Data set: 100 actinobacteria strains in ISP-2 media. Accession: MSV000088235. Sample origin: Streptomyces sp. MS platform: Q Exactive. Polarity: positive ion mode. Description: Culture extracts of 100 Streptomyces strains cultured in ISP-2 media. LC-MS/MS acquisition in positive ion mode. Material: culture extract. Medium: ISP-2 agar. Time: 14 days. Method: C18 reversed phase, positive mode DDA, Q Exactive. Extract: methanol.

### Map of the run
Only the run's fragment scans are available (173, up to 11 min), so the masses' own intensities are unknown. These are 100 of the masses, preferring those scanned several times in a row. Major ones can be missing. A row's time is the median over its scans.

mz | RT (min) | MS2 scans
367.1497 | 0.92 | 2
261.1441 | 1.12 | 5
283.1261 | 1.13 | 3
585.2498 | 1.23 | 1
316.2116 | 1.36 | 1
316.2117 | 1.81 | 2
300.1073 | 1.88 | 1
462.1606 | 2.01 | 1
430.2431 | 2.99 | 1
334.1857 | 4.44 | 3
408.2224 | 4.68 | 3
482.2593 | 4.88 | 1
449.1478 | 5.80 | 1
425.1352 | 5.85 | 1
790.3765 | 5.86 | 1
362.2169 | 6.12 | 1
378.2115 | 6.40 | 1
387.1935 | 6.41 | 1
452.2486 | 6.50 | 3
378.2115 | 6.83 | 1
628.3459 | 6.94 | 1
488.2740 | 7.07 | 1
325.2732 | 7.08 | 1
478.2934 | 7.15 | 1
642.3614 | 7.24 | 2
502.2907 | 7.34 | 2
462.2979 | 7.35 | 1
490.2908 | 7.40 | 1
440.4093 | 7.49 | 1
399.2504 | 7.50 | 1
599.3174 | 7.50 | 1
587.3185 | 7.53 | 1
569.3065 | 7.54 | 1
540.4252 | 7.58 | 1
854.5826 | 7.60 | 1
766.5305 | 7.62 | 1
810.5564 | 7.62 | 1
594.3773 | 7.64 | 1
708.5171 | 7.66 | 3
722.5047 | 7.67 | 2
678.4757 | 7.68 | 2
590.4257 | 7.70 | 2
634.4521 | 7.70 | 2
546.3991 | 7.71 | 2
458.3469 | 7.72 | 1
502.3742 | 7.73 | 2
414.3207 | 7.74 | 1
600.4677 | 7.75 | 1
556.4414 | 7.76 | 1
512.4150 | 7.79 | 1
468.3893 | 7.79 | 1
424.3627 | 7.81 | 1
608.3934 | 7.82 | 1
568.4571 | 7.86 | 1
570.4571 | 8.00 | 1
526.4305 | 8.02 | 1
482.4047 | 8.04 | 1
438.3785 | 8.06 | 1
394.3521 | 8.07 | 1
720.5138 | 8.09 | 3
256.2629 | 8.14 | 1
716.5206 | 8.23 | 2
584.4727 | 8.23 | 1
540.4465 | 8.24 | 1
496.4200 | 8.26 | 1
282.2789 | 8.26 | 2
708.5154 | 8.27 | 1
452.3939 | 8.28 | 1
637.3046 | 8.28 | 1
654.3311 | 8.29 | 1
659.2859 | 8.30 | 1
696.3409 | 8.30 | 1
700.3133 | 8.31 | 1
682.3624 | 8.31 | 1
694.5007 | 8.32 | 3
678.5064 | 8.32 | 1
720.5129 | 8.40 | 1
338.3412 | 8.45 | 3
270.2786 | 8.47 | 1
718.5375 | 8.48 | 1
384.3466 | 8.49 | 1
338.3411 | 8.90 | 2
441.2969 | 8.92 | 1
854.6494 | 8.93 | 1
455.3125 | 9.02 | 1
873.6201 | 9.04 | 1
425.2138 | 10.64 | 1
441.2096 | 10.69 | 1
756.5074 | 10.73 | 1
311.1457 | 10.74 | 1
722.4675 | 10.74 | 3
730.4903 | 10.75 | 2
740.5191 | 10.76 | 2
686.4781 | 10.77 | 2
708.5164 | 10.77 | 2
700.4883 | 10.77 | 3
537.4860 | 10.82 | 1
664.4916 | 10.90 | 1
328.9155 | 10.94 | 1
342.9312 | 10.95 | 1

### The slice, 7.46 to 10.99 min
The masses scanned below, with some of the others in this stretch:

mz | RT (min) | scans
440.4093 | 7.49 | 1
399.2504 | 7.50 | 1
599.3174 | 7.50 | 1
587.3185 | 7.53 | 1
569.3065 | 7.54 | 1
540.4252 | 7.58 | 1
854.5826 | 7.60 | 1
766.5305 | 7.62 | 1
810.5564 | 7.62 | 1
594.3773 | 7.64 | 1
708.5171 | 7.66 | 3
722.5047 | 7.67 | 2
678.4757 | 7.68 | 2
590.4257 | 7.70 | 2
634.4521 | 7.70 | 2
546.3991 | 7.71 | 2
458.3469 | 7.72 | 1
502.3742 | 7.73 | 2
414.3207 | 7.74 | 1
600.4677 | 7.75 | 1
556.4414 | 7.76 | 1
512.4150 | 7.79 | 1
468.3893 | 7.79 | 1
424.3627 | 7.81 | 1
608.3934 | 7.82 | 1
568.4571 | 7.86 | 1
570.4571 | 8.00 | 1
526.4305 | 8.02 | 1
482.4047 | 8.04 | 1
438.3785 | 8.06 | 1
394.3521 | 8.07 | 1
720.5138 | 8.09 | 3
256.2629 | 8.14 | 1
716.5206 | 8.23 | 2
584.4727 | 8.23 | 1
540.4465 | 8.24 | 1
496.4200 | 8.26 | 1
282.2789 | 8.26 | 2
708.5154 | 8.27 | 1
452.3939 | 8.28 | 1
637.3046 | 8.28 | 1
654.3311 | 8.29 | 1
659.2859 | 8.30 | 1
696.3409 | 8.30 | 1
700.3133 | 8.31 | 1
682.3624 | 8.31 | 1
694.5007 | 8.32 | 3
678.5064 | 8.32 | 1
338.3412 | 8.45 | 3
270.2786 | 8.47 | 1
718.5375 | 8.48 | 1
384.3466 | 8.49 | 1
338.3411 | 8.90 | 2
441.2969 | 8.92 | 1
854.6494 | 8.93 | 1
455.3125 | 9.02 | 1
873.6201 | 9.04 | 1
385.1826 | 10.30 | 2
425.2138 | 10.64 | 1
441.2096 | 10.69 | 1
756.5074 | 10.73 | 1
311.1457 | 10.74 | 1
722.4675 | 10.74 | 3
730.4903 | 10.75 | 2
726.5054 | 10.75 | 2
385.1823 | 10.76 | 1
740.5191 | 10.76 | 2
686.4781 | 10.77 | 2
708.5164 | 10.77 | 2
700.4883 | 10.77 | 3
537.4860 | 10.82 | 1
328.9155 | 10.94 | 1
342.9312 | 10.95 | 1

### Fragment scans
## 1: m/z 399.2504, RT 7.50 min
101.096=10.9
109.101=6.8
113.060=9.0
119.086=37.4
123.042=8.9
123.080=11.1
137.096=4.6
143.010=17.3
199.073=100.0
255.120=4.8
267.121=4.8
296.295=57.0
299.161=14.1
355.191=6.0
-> Likely Tri(butoxyethyl)phosphate, CCCCOCCOP(=O)(OCCOCCCC)OCCOCCCC (C18H39O7P, [M+H]+). Confidence 0.87. Class: Organic phosphoric acids and derivatives.
Assigned peaks:
101.096 C6H13O+ from *CCOCCCC
109.101 C8H13+
113.060 C6H9O2+
119.086 C9H11+
123.080 C8H11O+
137.096 C9H13O+
143.010 C2H8O5P+
199.073 C6H16O5P+
299.161 C12H28O6P+ from *OP(=O)(OCCOCCCC)OCCOCCCC
Structure candidates for C18H39O7P [M+H]+, most likely first:
Tri(butoxyethyl)phosphate, CCCCOCCOP(=O)(OCCOCCCC)OCCOCCCC: 87%
none of these: 13%

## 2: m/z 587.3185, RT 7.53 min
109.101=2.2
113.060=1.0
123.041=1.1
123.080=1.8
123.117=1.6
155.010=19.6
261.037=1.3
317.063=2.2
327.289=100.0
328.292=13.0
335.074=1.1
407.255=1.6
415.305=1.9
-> Tentatively the lipid LPI 17:0 (C26H51O12P, [M+H]+). Confidence 0.60.
Assigned peaks:
155.010 C3H8O5P+
327.289 C20H39O3+

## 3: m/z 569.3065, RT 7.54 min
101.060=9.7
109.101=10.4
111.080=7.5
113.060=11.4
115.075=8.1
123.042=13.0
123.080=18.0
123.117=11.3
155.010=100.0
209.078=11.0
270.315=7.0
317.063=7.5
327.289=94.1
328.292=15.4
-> Tentatively the lipid LPI 17:0 (C26H51O12P, [M+H-H2O]+). Confidence 0.60.
Assigned peaks:
101.060 C5H9O2+
109.101 C8H13+
111.080 C7H11O+
113.060 C6H9O2+
115.075 C6H11O2+
123.080 C8H11O+
123.117 C9H15+
155.010 C3H8O5P+
317.063 C9H18O10P+
327.289 C20H39O3+

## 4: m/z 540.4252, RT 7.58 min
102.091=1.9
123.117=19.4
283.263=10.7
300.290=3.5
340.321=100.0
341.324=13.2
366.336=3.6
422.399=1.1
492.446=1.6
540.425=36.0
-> Ion C31H58NO6+, likely [M+H]+ of C31H57NO6; structure open. Confidence 0.81. Class: Fatty Acyls.
Assigned peaks:
123.117 C9H15+
283.263 C18H35O2+
340.321 C21H42NO2+
540.425 C31H58NO6+ (precursor)
Structure candidates for C31H57NO6 [M+H]+, most likely first:
CCCCCCCCCCCCCCCC(=O)OCCN1C(C)(C)CC(OC(=O)CCC(=O)O)CC1(C)C (in silico): 23%
none of these: 77%

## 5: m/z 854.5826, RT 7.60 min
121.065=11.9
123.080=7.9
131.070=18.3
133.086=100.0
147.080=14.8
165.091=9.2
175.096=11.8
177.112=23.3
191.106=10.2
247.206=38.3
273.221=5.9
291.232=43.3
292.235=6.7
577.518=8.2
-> Tentatively CCCCCCCCCc1ccc(OCCOCCOCCOCCOCCOCCOCCOCCOCCOCCOCCOCCOCCOCCO)cc1 or a related isomer (C43H80O15, [M+NH4]+). Confidence 0.51. Class: Phenol ethers.
Assigned peaks:
121.065 C8H9O+
123.080 C8H11O+
131.070 C6H11O3+
133.086 C6H13O3+
147.080 C10H11O+
165.091 C10H13O2+
175.096 C8H15O4+
177.112 C8H17O4+
191.106 C12H15O2+
247.206 C17H27O+
273.221 C19H29O+
291.232 C19H31O2+
577.518 C37H69O4+
Structure candidates for C43H80O15 [M+NH4]+, most likely first:
CCCCCCCCCc1ccc(OCCOCCOCCOCCOCCOCCOCCOCCOCCOCCOCCOCCOCCOCCO)cc1: 23%
CCC(C)CCC(CC)c1ccc(OCCOCCOCCOCCOCCOCCOCCOCCOCCOCCOCCOCCOCCOCCO)cc1: 4%
CCCCCCC(C)(C)c1ccc(OCCOCCOCCOCCOCCOCCOCCOCCOCCOCCOCCOCCOCCOCCO)cc1: 3%
none of these: 70%

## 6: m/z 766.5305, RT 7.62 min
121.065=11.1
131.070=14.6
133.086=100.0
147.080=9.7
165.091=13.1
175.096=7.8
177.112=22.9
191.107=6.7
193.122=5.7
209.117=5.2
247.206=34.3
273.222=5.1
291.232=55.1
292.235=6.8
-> Tentatively CCCCCCCCCc1ccc(OCCOCCOCCOCCOCCOCCOCCOCCOCCOCCOCCOCCO)cc1 or a related isomer (C39H72O13, [M+NH4]+). Confidence 0.53. Class: Phenol ethers.
Assigned peaks:
121.065 C8H9O+
131.070 C6H11O3+
133.086 C6H13O3+
147.080 C10H11O+
165.091 C10H13O2+
175.096 C8H15O4+
177.112 C8H17O4+
191.107 C12H15O2+
193.122 C12H17O2+
209.117 C12H17O3+
247.206 C17H27O+
273.222 C19H29O+
291.232 C19H31O2+
Structure candidates for C39H72O13 [M+NH4]+, most likely first:
CCCCCCCCCc1ccc(OCCOCCOCCOCCOCCOCCOCCOCCOCCOCCOCCOCCO)cc1: 36%
CCC(C)CCC(CC)c1ccc(OCCOCCOCCOCCOCCOCCOCCOCCOCCOCCOCCOCCO)cc1: 4%
CCCCCCC(C)(C)c1ccc(OCCOCCOCCOCCOCCOCCOCCOCCOCCOCCOCCOCCO)cc1: 3%
none of these: 57%

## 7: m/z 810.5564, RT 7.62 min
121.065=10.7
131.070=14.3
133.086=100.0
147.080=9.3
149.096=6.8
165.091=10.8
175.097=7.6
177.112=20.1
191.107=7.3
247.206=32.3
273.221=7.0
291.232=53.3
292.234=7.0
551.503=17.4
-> Tentatively CCCCCCCCCc1ccc(OCCOCCOCCOCCOCCOCCOCCOCCOCCOCCOCCOCCOCCO)cc1 or a related isomer (C41H76O14, [M+NH4]+). Confidence 0.52. Class: Phenol ethers.
Assigned peaks:
121.065 C8H9O+
131.070 C6H11O3+
133.086 C6H13O3+
147.080 C10H11O+
149.096 C10H13O+
165.091 C10H13O2+
175.097 C8H15O4+
177.112 C8H17O4+
191.107 C12H15O2+
247.206 C17H27O+
273.221 C19H29O+
291.232 C19H31O2+
551.503 C35H67O4+
Structure candidates for C41H76O14 [M+NH4]+, most likely first:
CCCCCCCCCc1ccc(OCCOCCOCCOCCOCCOCCOCCOCCOCCOCCOCCOCCOCCO)cc1: 38%
CCC(C)CCC(CC)c1ccc(OCCOCCOCCOCCOCCOCCOCCOCCOCCOCCOCCOCCOCCO)cc1: 6%
CCCCCCC(C)(C)c1ccc(OCCOCCOCCOCCOCCOCCOCCOCCOCCOCCOCCOCCOCCO)cc1: 5%
CCCCCC(C)(CC)c1ccc(OCCOCCOCCOCCOCCOCCOCCOCCOCCOCCOCCOCCOCCO)cc1: 4%
none of these: 47%

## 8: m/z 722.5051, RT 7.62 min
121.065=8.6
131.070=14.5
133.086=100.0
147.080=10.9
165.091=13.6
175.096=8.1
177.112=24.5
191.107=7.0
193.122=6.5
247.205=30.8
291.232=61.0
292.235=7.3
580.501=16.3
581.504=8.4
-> Tentatively CCCCCCCCCc1ccc(OCCOCCOCCOCCOCCOCCOCCOCCOCCOCCOCCO)cc1 or a related isomer (C37H68O12, [M+NH4]+). Confidence 0.53. Class: Phenol ethers.
Assigned peaks:
121.065 C8H9O+
131.070 C6H11O3+
133.086 C6H13O3+
147.080 C10H11O+
165.091 C10H13O2+
175.096 C8H15O4+
177.112 C8H17O4+
191.107 C12H15O2+
193.122 C12H17O2+
247.205 C17H27O+
291.232 C19H31O2+
Structure candidates for C37H68O12 [M+NH4]+, most likely first:
CCCCCCCCCc1ccc(OCCOCCOCCOCCOCCOCCOCCOCCOCCOCCOCCO)cc1: 39%
CCCCCCC(C)(C)c1ccc(OCCOCCOCCOCCOCCOCCOCCOCCOCCOCCOCCO)cc1: 5%
CCC(C)CCC(CC)c1ccc(OCCOCCOCCOCCOCCOCCOCCOCCOCCOCCOCCO)cc1: 5%
CCCCCC(C)(CC)c1ccc(OCCOCCOCCOCCOCCOCCOCCOCCOCCOCCOCCO)cc1: 4%
none of these: 47%

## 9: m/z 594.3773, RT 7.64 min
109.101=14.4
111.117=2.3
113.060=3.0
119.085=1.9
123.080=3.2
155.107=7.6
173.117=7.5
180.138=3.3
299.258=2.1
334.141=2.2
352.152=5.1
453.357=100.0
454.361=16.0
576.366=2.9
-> Best ion formula, uncertain: C29H57NO9P+. Confidence 0.51. Class: Glycerophospholipids.
Assigned peaks:
109.101 C8H13+
155.107 C9H15O2+
173.117 C9H17O3+
352.152 C14H27NO7P+
453.357 C27H49O5+

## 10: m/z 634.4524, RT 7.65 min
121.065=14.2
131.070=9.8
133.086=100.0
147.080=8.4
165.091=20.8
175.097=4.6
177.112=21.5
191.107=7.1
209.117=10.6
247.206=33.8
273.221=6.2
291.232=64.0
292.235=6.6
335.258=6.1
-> Tentatively Nonoxynol-9, CCCCCCCCCc1ccc(OCCOCCOCCOCCOCCOCCOCCOCCOCCO)cc1 (C33H60O10, [M+NH4]+). Confidence 0.52. Class: Phenol ethers.
Assigned peaks:
121.065 C8H9O+
131.070 C6H11O3+
133.086 C6H13O3+
147.080 C10H11O+
165.091 C10H13O2+
175.097 C8H15O4+
177.112 C8H17O4+
191.107 C12H15O2+
209.117 C12H17O3+
247.206 C17H27O+
273.221 C19H29O+
291.232 C19H31O2+
335.258 C21H35O3+
Structure candidates for C33H60O10 [M+NH4]+, most likely first:
Nonoxynol-9, CCCCCCCCCc1ccc(OCCOCCOCCOCCOCCOCCOCCOCCOCCO)cc1: 52%
CCC(C)CCC(CC)c1ccc(OCCOCCOCCOCCOCCOCCOCCOCCOCCO)cc1: 7%
CCC(C)CC(C)(CC)c1ccc(OCCOCCOCCOCCOCCOCCOCCOCCOCCO)cc1: 6%
CCCCCCC(C)(C)c1ccc(OCCOCCOCCOCCOCCOCCOCCOCCOCCO)cc1: 5%
none of these: 30%

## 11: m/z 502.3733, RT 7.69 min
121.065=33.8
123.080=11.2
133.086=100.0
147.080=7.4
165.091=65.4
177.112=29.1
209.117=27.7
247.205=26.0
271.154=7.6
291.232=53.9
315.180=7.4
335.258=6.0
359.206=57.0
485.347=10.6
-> Tentatively CCCCCCCCCc1ccc(OCCOCCOCCOCCOCCOCCO)cc1 or a related isomer (C27H48O7, [M+NH4]+). Confidence 0.51. Class: Benzene and substituted derivatives.
Assigned peaks:
121.065 C8H9O+
123.080 C8H11O+
147.080 C10H11O+
165.091 C10H13O2+
209.117 C12H17O3+
247.205 C17H27O+
271.154 C14H23O5+
315.180 C16H27O6+
359.206 C18H31O7+
485.347 C27H49O7+
Structure candidates for C27H48O7 [M+NH4]+, most likely first:
CCCCCCCCCc1ccc(OCCOCCOCCOCCOCCOCCO)cc1: 37%
CCCCCCC(C)(C)c1ccc(OCCOCCOCCOCCOCCOCCO)cc1: 29%
CCC(C)CCC(CC)c1ccc(OCCOCCOCCOCCOCCOCCO)cc1: 4%
none of these: 30%

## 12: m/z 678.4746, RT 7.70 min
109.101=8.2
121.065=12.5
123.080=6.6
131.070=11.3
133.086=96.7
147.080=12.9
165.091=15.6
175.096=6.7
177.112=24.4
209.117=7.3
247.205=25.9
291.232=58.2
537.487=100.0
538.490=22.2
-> Tentatively CCCCCCCCCc1ccc(OCCOCCOCCOCCOCCOCCOCCOCCOCCOCCO)cc1 or a related isomer (C35H64O11, [M+NH4]+). Confidence 0.52. Class: Phenol ethers.
Assigned peaks:
109.101 C8H13+
121.065 C8H9O+
123.080 C8H11O+
131.070 C6H11O3+
133.086 C6H13O3+
147.080 C10H11O+
165.091 C10H13O2+
175.096 C8H15O4+
177.112 C8H17O4+
209.117 C12H17O3+
247.205 C17H27O+
291.232 C19H31O2+
537.487 C34H65O4+
Structure candidates for C35H64O11 [M+NH4]+, most likely first:
CCCCCCCCCc1ccc(OCCOCCOCCOCCOCCOCCOCCOCCOCCOCCO)cc1: 20%
CCCCCC(C)(CC)c1ccc(OCCOCCOCCOCCOCCOCCOCCOCCOCCOCCO)cc1: 3%
none of these: 77%

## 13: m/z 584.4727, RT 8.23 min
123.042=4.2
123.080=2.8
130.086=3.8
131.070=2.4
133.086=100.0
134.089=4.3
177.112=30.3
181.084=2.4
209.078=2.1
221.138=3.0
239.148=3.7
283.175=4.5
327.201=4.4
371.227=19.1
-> Best ion formula, uncertain: C30H66NO9+. Confidence 0.66. Class: Organooxygen compounds.
Assigned peaks:
133.086 C6H13O3+
177.112 C8H17O4+
283.175 C12H27O7+
327.201 C14H31O8+
371.227 C16H35O9+
Structure candidates for C30H62O9 [M+NH4]+, most likely first:
CCCCCCCCCCCCCCOCCOCCOCCOCCOCCOCCOCCOCCO: 47%
none of these: 53%

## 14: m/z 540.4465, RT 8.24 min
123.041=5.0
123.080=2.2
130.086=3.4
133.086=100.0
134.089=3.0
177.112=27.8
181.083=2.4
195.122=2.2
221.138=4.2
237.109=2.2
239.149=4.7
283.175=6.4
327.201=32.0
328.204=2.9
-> Tentatively CCCCCCCCCCCCCCOCCOCCOCCOCCOCCOCCOCCO or a related isomer (C28H58O8, [M+NH4]+). Confidence 0.51. Class: Organooxygen compounds.
Assigned peaks:
239.149 C10H23O6+
283.175 C12H27O7+
327.201 C14H31O8+

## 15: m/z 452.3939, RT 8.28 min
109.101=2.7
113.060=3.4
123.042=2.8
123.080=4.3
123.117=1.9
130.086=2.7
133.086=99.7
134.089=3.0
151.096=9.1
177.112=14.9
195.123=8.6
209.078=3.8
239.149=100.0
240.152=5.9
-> Ion C24H54NO6+, likely [M+NH4]+ of C24H50O6; structure open. Confidence 0.75. Class: Organooxygen compounds.
Assigned peaks:
123.080 C8H11O+
151.096 C6H15O4+
195.123 C8H19O5+
239.149 C10H23O6+

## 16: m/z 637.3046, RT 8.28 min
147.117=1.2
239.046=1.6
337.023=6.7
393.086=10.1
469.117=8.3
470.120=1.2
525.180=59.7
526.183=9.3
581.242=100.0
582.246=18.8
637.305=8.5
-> Best ion formula, uncertain: C33H51O8P2+. Confidence 0.58.
Assigned peaks:
337.023 C11H15O8P2+
393.086 C15H23O8P2+
469.117 C21H27O8P2+
525.180 C25H35O8P2+
581.242 C29H43O8P2+
637.305 C33H51O8P2+ (precursor)
Structure candidates for C33H50O8P2 [M+H]+, most likely first:
CC(C)(C)c1ccc(OP2(=O)OCC3(CO2)COP(=O)(Oc2ccc(C(C)(C)C)cc2C(C)(C)C)OC3)c(C(C)(C)C)c1: 47%
none of these: 53%

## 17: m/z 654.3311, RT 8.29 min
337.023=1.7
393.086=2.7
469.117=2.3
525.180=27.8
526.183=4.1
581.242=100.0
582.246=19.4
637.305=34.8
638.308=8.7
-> Best ion formula, uncertain: C33H54NO8P2+. The call may need more than this one scan. Confidence 0.61.
Assigned peaks:
525.180 C25H35O8P2+
581.242 C29H43O8P2+
637.305 C33H51O8P2+
Structure candidates for C33H50O8P2 [M+NH4]+, most likely first:
CC(C)(C)c1ccc(OP2(=O)OCC3(CO2)COP(=O)(Oc2ccc(C(C)(C)C)cc2C(C)(C)C)OC3)c(C(C)(C)C)c1: 30%
none of these: 70%

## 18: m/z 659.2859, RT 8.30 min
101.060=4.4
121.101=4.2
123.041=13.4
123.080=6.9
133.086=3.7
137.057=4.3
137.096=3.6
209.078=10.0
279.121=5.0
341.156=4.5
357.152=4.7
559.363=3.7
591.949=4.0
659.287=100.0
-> By mass alone: 137.096 C9H13O+, 133.086 C6H13O3+, 121.101 C9H13+. Often a marker: 133.086 (polyethylene glycol unit); isomers are possible.

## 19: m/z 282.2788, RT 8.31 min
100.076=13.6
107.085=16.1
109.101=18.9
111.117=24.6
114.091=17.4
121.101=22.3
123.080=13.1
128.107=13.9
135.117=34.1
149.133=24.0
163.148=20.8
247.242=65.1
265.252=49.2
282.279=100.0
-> Tentatively the lipid FA 18:1 amide (C18H35NO, [M+H]+). Confidence 0.52.
Assigned peaks:
100.076 C5H10NO+
107.085 C8H11+
109.101 C8H13+
111.117 C8H15+
114.091 C6H12NO+
121.101 C9H13+
123.080 C8H11O+
128.107 C7H14NO+
135.117 C10H15+
149.133 C11H17+
247.242 C18H31+
265.252 C18H33O+
282.279 C18H36NO+ (precursor)

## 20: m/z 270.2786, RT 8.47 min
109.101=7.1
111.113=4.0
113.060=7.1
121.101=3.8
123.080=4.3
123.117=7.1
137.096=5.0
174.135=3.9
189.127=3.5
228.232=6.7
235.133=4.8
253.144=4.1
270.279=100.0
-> Best ion formula, uncertain: C17H36NO+.

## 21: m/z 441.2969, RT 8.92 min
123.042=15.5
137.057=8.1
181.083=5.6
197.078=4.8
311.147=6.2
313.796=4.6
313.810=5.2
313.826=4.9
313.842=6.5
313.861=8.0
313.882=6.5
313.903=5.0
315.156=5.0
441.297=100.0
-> Best ion formula, uncertain: C26H42NaO4+. Confidence 0.76.
Assigned peaks:
123.042 C5H8NaO2+
137.057 C6H10NaO2+
181.083 C8H14NaO3+
197.078 C8H14NaO4+
315.156 C17H24NaO4+
441.297 C26H42NaO4+ (precursor)
Structure candidates for C26H42O4 [M+Na]+, most likely first:
Diisononyl phthalate, CC(C)CCCCCCOC(=O)c1ccccc1C(=O)OCCCCCCC(C)C: 39%
none of these: 61%

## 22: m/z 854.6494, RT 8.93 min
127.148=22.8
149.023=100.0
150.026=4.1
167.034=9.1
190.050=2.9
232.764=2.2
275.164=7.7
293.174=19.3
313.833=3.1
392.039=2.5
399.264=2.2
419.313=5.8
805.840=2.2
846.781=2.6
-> Best ion formula, uncertain: C52H88NO8+. Another ion of the same compound would help confirm this. Confidence 0.74.
Assigned peaks:
127.148 C9H19+
149.023 C8H5O3+
167.034 C8H7O4+
275.164 C17H23O3+
293.174 C17H25O4+
419.313 C26H43O4+

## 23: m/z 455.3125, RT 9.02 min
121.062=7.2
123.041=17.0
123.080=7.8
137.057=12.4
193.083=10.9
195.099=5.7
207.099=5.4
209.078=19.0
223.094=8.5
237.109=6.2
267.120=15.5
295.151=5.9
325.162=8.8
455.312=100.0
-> Best ion formula, uncertain: C27H44NaO4+. This scan alone may not settle the call. Confidence 0.69.
Assigned peaks:
121.062 C6H10NaO+
123.041 C5H8NaO2+
123.080 C8H11O+
137.057 C6H10NaO2+
193.083 C9H14NaO3+
195.099 C9H16NaO3+
207.099 C10H16NaO3+
209.078 C9H14NaO4+
223.094 C10H16NaO4+
237.109 C11H18NaO4+
455.312 C27H44NaO4+ (precursor)

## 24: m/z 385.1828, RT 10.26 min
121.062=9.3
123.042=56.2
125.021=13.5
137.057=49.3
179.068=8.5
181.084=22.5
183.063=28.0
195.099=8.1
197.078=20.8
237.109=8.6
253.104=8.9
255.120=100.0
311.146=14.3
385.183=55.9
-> Best ion formula, uncertain: C17H30NaO8+. Confidence 0.60.
Assigned peaks:
121.062 C6H10NaO+
123.042 C5H8NaO2+
125.021 C4H6NaO3+
137.057 C6H10NaO2+
179.068 C8H12NaO3+
181.084 C8H14NaO3+
183.063 C7H12NaO4+
195.099 C9H16NaO3+
197.078 C8H14NaO4+
237.109 C11H18NaO4+
253.104 C11H18NaO5+
255.120 C11H20NaO5+
311.146 C14H24NaO6+
385.183 C17H30NaO8+ (precursor)

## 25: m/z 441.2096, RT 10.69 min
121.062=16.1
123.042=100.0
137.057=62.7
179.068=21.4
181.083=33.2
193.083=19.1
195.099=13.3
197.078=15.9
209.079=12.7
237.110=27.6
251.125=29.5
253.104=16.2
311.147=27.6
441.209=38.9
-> Ion C20H34NaO9+, likely [M+Na]+ of C20H34O9; structure open. Confidence 0.85.
Assigned peaks:
121.062 C6H10NaO+
123.042 C5H8NaO2+
137.057 C6H10NaO2+
179.068 C8H12NaO3+
181.083 C8H14NaO3+
193.083 C9H14NaO3+
195.099 C9H16NaO3+
197.078 C8H14NaO4+
209.079 C9H14NaO4+
237.110 C11H18NaO4+
251.125 C12H20NaO4+
253.104 C11H18NaO5+
311.147 C14H24NaO6+
441.209 C20H34NaO9+ (precursor)

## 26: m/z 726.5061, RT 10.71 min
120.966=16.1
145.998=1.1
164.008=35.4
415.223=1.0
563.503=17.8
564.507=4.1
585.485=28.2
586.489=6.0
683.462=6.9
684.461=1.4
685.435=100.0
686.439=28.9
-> Best ion formula, uncertain: C38H74NNaO8P+. Some main peaks are unassigned, so the spectrum may be mixed.

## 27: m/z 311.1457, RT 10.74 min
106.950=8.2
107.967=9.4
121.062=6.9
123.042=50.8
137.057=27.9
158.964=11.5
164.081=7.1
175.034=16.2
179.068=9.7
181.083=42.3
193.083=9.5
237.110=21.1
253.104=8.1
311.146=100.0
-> Ion C14H24NaO6+, likely [M+Na]+ of C14H24O6; structure open. Confidence 0.83.
Assigned peaks:
121.062 C6H10NaO+
123.042 C5H8NaO2+
137.057 C6H10NaO2+
179.068 C8H12NaO3+
181.083 C8H14NaO3+
193.083 C9H14NaO3+
237.110 C11H18NaO4+
253.104 C11H18NaO5+
311.146 C14H24NaO6+ (precursor)

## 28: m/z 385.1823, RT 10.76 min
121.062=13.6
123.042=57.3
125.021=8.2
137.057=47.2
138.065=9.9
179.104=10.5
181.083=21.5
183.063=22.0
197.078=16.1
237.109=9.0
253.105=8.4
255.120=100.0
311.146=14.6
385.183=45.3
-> Best ion formula, uncertain: C17H30NaO8+. Confidence 0.60.
Assigned peaks:
121.062 C6H10NaO+
123.042 C5H8NaO2+
125.021 C4H6NaO3+
137.057 C6H10NaO2+
179.104 C9H16NaO2+
181.083 C8H14NaO3+
183.063 C7H12NaO4+
197.078 C8H14NaO4+
237.109 C11H18NaO4+
253.105 C11H18NaO5+
255.120 C11H20NaO5+
311.146 C14H24NaO6+
385.183 C17H30NaO8+ (precursor)

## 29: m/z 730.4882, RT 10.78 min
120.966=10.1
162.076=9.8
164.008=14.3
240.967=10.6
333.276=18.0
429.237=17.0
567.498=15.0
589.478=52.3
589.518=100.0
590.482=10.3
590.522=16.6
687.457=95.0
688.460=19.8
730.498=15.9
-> Unknown.

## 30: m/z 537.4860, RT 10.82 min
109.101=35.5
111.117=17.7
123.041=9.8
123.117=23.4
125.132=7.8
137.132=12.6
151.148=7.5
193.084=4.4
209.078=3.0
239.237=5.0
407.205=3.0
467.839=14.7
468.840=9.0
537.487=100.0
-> By mass alone: 151.148 C11H19+, 137.132 C10H17+, 125.132 C9H17+, 123.117 C9H15+, 111.117 C8H15+, 109.101 C8H13+.

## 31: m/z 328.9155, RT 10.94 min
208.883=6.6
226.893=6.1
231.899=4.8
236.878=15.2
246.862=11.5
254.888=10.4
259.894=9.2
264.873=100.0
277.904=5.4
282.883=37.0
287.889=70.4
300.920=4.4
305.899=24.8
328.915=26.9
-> Likely inorganic or metal-containing ion. Confidence 0.80.

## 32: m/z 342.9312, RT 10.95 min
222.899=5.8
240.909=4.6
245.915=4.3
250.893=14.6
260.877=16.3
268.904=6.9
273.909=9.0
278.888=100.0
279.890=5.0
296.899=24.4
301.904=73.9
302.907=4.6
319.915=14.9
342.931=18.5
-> Likely inorganic or metal-containing ion. Confidence 0.80.

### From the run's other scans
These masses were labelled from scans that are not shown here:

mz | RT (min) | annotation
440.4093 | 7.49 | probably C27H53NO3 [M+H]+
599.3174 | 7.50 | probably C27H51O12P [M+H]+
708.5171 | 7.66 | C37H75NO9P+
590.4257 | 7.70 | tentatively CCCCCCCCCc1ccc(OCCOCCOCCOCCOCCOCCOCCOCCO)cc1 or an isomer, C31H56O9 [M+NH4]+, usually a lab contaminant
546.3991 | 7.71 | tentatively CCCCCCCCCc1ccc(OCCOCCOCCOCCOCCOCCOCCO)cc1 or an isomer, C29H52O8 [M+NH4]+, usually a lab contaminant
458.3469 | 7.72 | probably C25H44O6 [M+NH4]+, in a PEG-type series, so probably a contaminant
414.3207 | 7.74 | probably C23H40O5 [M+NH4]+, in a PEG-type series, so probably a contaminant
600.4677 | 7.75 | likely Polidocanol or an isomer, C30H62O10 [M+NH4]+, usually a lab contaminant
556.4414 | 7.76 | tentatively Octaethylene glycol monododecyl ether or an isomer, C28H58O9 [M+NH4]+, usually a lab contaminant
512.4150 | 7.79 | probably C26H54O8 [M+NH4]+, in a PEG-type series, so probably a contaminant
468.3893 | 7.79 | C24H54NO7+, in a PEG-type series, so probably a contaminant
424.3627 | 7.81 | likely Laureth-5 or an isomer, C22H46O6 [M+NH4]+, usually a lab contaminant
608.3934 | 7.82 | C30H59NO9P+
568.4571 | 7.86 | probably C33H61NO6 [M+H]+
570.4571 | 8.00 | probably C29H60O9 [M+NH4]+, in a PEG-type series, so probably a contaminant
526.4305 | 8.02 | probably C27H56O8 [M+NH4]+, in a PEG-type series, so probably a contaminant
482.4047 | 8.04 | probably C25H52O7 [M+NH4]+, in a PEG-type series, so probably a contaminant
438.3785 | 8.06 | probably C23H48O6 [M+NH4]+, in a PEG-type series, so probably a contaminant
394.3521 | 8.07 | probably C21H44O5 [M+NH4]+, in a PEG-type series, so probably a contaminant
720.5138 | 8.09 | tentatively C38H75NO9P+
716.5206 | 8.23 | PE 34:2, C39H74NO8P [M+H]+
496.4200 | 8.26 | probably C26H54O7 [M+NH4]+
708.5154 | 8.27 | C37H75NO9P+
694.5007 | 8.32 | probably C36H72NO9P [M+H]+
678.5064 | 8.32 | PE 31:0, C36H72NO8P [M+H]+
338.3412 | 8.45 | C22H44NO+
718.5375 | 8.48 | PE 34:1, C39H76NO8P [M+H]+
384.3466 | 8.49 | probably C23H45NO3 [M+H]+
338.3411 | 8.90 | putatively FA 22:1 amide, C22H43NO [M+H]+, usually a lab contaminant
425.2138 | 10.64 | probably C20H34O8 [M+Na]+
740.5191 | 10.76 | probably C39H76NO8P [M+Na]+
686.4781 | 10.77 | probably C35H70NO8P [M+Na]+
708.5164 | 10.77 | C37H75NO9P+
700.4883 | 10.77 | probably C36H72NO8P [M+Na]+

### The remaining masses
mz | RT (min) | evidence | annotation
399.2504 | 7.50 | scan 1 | likely Tri(butoxyethyl)phosphate, C18H39O7P [M+H]+, usually a lab contaminant
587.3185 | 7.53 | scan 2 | tentatively LPI 17:0, C26H51O12P [M+H]+
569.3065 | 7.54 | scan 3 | tentatively LPI 17:0, C26H51O12P [M+H-H2O]+
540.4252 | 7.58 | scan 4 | probably C31H57NO6 [M+H]+
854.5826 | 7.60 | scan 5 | tentatively CCCCCCCCCc1ccc(OCCOCCOCCOCCOCCOCCOCCOCCOCCOCCOCCOCCOCCOCCO)cc1 or an isomer, C43H80O15 [M+NH4]+, usually a lab contaminant
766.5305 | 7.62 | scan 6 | tentatively CCCCCCCCCc1ccc(OCCOCCOCCOCCOCCOCCOCCOCCOCCOCCOCCOCCO)cc1 or an isomer, C39H72O13 [M+NH4]+, usually a lab contaminant
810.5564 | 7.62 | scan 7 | tentatively CCCCCCCCCc1ccc(OCCOCCOCCOCCOCCOCCOCCOCCOCCOCCOCCOCCOCCO)cc1 or an isomer, C41H76O14 [M+NH4]+, usually a lab contaminant
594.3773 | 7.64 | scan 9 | tentatively C29H57NO9P+
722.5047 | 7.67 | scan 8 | tentatively CCCCCCCCCc1ccc(OCCOCCOCCOCCOCCOCCOCCOCCOCCOCCOCCO)cc1 or an isomer, C37H68O12 [M+NH4]+, usually a lab contaminant
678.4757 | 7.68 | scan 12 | tentatively CCCCCCCCCc1ccc(OCCOCCOCCOCCOCCOCCOCCOCCOCCOCCO)cc1 or an isomer, C35H64O11 [M+NH4]+, usually a lab contaminant
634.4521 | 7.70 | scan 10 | tentatively Nonoxynol-9, C33H60O10 [M+NH4]+, usually a lab contaminant
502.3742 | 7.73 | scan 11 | tentatively CCCCCCCCCc1ccc(OCCOCCOCCOCCOCCOCCO)cc1 or an isomer, C27H48O7 [M+NH4]+, usually a lab contaminant
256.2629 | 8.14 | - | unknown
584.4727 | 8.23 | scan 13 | tentatively C30H66NO9+
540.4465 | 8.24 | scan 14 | tentatively CCCCCCCCCCCCCCOCCOCCOCCOCCOCCOCCOCCO or an isomer, C28H58O8 [M+NH4]+, usually a lab contaminant
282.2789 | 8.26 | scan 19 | tentatively FA 18:1 amide, C18H35NO [M+H]+, usually a lab contaminant
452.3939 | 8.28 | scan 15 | probably C24H50O6 [M+NH4]+
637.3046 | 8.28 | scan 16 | tentatively C33H51O8P2+
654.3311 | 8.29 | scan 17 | tentatively C33H54NO8P2+
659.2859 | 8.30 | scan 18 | unknown
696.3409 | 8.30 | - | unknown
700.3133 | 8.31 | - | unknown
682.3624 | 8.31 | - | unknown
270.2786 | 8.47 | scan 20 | tentatively C17H36NO+
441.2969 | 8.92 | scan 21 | tentatively C26H42NaO4+
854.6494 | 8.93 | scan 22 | tentatively C52H88NO8+
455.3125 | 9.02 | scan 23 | tentatively C27H44NaO4+
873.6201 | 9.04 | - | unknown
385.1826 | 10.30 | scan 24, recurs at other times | tentatively C17H30NaO8+ (perhaps background, or a peak's tail)
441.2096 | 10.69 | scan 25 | probably C20H34O9 [M+Na]+
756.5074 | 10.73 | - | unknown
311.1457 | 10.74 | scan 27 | probably C14H24O6 [M+Na]+
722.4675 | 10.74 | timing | probably [M+2Na-H]+ of the molecule that gives 700.4883 (C36H72NO8P)
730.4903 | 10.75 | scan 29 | unknown
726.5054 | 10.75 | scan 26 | tentatively C38H74NNaO8P+ (the spectrum may be mixed)
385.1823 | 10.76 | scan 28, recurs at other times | tentatively C17H30NaO8+ (perhaps background, or a peak's tail)
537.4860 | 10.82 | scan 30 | unknown
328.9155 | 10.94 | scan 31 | probably an inorganic or metal-containing ion
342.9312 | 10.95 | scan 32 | probably an inorganic or metal-containing ion

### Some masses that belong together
- At 10.77 min, 2 masses probably come from one molecule, C36H72NO8P: 700.4883 [M+Na]+ and 722.4675 [M+2Na-H]+.